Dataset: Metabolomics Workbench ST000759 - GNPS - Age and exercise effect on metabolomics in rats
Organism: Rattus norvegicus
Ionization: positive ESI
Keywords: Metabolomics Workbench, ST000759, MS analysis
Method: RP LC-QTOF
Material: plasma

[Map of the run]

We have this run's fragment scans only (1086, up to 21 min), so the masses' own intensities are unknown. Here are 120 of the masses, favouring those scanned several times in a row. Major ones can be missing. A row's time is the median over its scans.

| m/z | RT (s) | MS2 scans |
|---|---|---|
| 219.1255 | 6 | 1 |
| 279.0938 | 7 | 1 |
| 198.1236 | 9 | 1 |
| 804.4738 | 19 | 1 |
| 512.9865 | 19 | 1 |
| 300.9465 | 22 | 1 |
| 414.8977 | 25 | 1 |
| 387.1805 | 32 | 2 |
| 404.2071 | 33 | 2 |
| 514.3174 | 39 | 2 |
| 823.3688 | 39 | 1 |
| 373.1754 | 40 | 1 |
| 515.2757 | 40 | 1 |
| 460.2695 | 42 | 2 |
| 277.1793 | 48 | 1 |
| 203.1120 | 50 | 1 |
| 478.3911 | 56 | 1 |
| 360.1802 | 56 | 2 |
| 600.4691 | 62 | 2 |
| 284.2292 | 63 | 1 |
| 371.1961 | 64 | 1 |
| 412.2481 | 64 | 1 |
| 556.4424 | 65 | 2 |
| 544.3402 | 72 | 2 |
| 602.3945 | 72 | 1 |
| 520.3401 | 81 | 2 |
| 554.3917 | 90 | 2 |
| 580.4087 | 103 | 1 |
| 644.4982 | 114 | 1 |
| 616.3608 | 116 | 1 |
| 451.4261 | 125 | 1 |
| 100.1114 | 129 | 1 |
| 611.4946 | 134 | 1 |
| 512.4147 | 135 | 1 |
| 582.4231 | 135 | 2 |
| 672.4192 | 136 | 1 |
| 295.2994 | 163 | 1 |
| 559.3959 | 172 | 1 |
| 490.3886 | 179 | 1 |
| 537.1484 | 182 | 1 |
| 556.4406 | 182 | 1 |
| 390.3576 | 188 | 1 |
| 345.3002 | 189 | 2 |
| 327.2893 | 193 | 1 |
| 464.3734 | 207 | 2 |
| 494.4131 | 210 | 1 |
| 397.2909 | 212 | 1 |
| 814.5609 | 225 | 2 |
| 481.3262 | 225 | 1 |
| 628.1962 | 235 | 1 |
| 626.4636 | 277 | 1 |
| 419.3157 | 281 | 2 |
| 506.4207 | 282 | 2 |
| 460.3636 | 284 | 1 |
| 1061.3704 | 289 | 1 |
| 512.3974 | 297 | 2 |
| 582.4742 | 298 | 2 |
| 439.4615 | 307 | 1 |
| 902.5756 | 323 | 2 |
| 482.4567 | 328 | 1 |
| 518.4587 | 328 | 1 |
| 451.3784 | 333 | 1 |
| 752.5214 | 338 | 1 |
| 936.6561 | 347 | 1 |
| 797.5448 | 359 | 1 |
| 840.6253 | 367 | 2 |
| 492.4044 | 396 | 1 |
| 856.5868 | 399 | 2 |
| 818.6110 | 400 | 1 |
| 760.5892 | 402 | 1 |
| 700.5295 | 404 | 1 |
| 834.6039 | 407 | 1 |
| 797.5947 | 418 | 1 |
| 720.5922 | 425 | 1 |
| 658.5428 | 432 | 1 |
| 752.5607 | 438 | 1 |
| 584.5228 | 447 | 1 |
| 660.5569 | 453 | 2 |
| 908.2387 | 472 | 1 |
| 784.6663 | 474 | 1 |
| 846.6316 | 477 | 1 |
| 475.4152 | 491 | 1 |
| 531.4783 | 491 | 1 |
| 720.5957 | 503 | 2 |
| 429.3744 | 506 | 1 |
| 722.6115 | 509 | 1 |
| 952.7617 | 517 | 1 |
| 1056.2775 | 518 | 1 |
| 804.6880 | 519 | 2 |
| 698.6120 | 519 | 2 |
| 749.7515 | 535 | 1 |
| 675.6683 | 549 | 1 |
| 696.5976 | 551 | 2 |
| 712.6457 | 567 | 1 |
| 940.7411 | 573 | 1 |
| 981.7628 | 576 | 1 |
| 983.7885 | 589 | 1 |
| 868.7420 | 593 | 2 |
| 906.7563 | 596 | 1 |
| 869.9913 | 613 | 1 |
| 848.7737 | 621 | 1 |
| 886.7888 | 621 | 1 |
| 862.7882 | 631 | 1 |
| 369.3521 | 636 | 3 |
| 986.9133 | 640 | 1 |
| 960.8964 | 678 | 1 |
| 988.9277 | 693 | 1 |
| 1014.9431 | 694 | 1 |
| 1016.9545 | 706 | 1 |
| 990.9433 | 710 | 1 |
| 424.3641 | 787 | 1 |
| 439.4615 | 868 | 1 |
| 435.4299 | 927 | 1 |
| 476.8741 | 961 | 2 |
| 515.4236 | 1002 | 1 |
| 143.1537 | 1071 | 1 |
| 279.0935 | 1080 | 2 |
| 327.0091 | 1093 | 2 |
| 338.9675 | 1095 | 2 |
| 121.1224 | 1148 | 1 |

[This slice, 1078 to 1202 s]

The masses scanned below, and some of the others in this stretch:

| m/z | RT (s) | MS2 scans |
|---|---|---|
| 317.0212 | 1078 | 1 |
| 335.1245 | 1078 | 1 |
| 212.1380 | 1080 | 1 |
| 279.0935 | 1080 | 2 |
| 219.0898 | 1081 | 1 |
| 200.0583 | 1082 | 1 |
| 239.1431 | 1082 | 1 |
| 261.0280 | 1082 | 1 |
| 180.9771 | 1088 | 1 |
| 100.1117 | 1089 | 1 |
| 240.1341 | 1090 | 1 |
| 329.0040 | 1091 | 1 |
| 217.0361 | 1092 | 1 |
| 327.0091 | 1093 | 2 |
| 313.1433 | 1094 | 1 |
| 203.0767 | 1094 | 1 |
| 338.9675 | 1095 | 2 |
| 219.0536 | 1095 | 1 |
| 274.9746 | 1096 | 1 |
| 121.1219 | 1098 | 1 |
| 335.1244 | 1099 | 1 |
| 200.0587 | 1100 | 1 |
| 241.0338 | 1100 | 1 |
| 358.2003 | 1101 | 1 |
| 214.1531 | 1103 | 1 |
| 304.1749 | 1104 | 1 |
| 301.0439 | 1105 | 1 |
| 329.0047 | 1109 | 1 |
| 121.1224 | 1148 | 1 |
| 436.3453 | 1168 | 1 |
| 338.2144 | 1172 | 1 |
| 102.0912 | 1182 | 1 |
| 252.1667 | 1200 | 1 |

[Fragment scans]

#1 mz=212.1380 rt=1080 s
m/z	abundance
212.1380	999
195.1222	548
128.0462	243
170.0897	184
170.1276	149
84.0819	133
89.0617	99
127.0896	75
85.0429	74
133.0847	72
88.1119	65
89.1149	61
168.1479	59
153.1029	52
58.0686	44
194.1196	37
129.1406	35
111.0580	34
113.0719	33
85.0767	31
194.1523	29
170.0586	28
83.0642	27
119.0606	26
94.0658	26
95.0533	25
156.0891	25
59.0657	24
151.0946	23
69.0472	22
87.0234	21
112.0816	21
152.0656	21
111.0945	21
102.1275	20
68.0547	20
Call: Mass differences fit C2H2O to 170.1276, C3H6 to 170.0897, CO2 to 168.1479. Fragments with one fitting formula: 88.1119 C5H14N+, 85.0767 C4H9N2+, 84.0819 C5H10N+. Often a marker: 84.0819 (lysine or pipecolate immonium); isomers are possible.

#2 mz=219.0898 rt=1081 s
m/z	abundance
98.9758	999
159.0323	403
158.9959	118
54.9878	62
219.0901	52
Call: Likely metal adduct ion.

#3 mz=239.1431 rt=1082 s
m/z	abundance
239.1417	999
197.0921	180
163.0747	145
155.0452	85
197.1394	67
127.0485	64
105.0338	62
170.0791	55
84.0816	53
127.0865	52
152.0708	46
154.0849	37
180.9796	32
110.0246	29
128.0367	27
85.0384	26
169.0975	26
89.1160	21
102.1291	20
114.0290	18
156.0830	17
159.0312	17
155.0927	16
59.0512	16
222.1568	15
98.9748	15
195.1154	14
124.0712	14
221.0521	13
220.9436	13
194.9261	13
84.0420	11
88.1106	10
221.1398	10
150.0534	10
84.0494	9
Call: Fragments with one fitting formula: 102.1291 C6H16N+.

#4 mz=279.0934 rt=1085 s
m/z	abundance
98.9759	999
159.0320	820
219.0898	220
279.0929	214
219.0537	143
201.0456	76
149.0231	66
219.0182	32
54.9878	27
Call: Likely metal adduct ion.

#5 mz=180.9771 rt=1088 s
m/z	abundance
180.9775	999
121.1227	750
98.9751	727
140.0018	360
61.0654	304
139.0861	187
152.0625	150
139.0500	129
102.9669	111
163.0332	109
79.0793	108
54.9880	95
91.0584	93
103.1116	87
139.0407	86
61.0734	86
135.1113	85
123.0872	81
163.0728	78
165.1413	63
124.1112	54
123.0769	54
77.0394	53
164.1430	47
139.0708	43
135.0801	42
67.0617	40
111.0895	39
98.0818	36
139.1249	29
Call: No annotation.

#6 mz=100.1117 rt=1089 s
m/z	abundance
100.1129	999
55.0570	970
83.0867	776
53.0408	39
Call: Ion formula probably C6H14N+. This scan alone may not settle the call.

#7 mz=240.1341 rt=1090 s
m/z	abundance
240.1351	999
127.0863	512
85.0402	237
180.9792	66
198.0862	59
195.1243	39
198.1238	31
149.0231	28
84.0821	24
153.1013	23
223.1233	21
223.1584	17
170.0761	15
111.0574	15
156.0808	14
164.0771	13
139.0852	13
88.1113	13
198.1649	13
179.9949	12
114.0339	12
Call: Ion formula probably C11H18N3O3+.

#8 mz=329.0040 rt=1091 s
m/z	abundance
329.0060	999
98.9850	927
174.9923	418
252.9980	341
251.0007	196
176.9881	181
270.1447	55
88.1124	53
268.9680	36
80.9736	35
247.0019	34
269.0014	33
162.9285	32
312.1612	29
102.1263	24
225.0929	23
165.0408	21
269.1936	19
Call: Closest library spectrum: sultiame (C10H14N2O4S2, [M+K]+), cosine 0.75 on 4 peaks; too weak to name it. Fragments with one fitting formula: 88.1124 C5H14N+.

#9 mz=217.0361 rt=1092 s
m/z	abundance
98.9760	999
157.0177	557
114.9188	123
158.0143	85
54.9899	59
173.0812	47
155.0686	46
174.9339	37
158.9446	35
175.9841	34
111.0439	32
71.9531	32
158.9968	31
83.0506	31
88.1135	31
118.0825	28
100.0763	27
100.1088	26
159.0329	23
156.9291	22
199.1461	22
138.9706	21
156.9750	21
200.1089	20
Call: Likely calcium adduct ion: CaC5H14O5Na+.

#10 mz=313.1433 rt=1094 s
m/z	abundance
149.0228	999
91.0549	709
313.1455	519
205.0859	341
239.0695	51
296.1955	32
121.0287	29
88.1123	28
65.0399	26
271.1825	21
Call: Likely Benzyl butyl phthalate, CCCCOC(=O)c1ccccc1C(=O)OCc1ccccc1 or a close isomer (C19H20O4, [M+H]+). Class: Benzene and substituted derivatives.
Structure candidates for C19H20O4 [M+H]+, most likely first:
- Benzyl butyl phthalate, CCCCOC(=O)c1ccccc1C(=O)OCc1ccccc1 (0.45)
- other (0.55)

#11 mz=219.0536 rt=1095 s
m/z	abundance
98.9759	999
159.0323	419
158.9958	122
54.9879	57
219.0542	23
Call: Likely metal adduct ion.

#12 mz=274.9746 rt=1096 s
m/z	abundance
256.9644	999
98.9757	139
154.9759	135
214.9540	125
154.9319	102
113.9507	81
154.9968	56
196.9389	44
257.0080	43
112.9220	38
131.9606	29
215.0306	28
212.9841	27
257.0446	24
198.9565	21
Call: Likely inorganic or metal-containing ion.

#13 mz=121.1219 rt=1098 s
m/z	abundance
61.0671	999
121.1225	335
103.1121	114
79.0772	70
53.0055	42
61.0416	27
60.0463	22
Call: Ion formula probably C6H17O2+. Some main peaks are unassigned, so the spectrum may be mixed.

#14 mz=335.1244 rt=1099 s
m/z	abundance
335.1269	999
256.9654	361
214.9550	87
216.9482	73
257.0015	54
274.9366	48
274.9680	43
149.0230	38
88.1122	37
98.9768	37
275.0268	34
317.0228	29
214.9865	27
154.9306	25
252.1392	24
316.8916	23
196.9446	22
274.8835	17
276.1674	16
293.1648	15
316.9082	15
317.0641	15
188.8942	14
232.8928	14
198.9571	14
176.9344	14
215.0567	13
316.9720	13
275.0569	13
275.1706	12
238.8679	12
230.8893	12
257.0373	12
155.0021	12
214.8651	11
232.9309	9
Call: Ion formula probably C19H20NaO4+. Another ion of the same compound would help confirm this.

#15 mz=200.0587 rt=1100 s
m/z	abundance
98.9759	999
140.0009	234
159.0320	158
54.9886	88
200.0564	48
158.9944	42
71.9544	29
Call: Likely calcium adduct ion: CaC7H14NO3+.

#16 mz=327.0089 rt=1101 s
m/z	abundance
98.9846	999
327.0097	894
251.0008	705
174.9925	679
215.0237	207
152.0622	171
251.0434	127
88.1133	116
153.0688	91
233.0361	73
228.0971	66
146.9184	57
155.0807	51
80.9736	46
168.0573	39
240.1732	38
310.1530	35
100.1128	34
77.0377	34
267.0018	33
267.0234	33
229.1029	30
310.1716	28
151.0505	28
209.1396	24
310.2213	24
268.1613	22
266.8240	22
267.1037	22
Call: C9H19Cl3O4P+; most likely C9H18Cl3O4P as [M+H]+. No structure assigned.

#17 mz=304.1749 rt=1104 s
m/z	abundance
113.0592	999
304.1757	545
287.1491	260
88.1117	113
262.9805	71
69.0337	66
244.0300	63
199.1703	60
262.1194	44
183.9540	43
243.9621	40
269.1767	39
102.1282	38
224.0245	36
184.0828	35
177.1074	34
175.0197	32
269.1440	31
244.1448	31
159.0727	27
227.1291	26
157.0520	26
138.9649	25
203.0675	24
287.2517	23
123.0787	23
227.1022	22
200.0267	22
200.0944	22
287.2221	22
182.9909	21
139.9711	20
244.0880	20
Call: C14H26NO6+; most likely C14H22O6 as [M+NH4]+. No structure assigned.
Structure candidates for C14H22O6 [M+NH4]+, most likely first:
- C=C(C)C(=O)OCCOCCOCCOC(=O)C(=C)C (0.54)
- other (0.46)

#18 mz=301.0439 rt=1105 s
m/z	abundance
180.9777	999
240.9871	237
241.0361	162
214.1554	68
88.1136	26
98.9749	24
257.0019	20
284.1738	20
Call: Likely inorganic or metal-containing ion.

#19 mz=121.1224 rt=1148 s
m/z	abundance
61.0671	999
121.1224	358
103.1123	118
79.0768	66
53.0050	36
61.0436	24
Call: Ion formula probably C6H17O2+. Some main peaks are unassigned, so the spectrum may be mixed.

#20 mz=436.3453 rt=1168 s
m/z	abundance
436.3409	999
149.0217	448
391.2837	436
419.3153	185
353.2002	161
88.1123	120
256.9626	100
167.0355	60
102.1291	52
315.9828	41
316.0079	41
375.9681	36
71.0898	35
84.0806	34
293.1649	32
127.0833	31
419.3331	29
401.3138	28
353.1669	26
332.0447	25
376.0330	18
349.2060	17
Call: Fragments with one fitting formula: 102.1291 C6H16N+, 88.1123 C5H14N+, 84.0806 C5H10N+.

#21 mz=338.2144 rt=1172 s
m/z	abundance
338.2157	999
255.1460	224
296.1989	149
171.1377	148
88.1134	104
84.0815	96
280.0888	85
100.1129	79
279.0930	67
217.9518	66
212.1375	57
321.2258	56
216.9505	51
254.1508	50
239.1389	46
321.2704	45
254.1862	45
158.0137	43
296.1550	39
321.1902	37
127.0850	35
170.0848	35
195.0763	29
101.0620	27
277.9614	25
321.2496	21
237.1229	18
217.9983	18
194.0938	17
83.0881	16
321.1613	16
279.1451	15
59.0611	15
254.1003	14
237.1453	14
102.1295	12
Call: Fragments with one fitting formula: 100.1129 C6H14N+, 84.0815 C5H10N+, 59.0611 C2H7N2+. Often a marker: 84.0815 (lysine or pipecolate immonium); isomers are possible.

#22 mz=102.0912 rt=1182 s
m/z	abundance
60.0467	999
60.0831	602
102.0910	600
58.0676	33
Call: Ion formula probably C5H12NO+.

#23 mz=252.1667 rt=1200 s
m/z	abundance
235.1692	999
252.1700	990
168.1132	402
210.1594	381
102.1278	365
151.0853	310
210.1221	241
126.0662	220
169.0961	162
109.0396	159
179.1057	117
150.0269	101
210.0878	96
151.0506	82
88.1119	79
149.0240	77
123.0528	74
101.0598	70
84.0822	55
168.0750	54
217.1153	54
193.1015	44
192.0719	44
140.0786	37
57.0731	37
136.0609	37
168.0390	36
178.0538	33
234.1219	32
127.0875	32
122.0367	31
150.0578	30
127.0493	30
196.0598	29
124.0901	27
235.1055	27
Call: Fragments with one fitting formula: 102.1278 C6H16N+, 88.1119 C5H14N+.

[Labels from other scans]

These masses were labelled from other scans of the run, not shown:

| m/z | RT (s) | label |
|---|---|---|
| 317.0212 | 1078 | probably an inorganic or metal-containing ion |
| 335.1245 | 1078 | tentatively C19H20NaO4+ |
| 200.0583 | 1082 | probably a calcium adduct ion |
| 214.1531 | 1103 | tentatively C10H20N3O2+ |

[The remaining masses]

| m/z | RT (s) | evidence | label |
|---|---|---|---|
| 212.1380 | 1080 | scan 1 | unassigned |
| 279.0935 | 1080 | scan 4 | probably a metal adduct ion |
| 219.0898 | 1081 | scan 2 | probably a metal adduct ion |
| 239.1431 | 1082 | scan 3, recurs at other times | unassigned (perhaps background, or a peak's tail) |
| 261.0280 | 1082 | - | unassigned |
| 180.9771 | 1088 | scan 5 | unassigned |
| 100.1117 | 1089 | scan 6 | tentatively C6H14N+ |
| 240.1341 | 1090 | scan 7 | tentatively C11H18N3O3+ |
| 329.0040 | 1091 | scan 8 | unassigned |
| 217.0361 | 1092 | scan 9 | probably a calcium adduct ion |
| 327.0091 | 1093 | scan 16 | probably C9H18Cl3O4P [M+H]+ |
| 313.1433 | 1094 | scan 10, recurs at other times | likely Benzyl butyl phthalate or an isomer, C19H20O4 [M+H]+, usually a lab contaminant (perhaps background, or a peak's tail) |
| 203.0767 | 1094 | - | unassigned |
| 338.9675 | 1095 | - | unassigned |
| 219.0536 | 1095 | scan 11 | probably a metal adduct ion |
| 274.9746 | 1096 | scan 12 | probably an inorganic or metal-containing ion |
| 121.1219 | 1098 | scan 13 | tentatively C6H17O2+ (the spectrum may be mixed) |
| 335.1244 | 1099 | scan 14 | tentatively C19H20NaO4+ |
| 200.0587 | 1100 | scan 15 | probably a calcium adduct ion |
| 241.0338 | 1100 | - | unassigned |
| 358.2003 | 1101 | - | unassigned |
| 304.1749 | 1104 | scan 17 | probably C14H22O6 [M+NH4]+ |
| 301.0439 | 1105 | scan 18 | probably an inorganic or metal-containing ion |
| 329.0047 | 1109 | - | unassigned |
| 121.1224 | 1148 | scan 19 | tentatively C6H17O2+ (the spectrum may be mixed) |
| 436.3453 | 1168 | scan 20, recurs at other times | unassigned (perhaps background, or a peak's tail) |
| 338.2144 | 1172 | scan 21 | unassigned |
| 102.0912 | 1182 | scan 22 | tentatively C5H12NO+ |
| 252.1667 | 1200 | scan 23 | unassigned |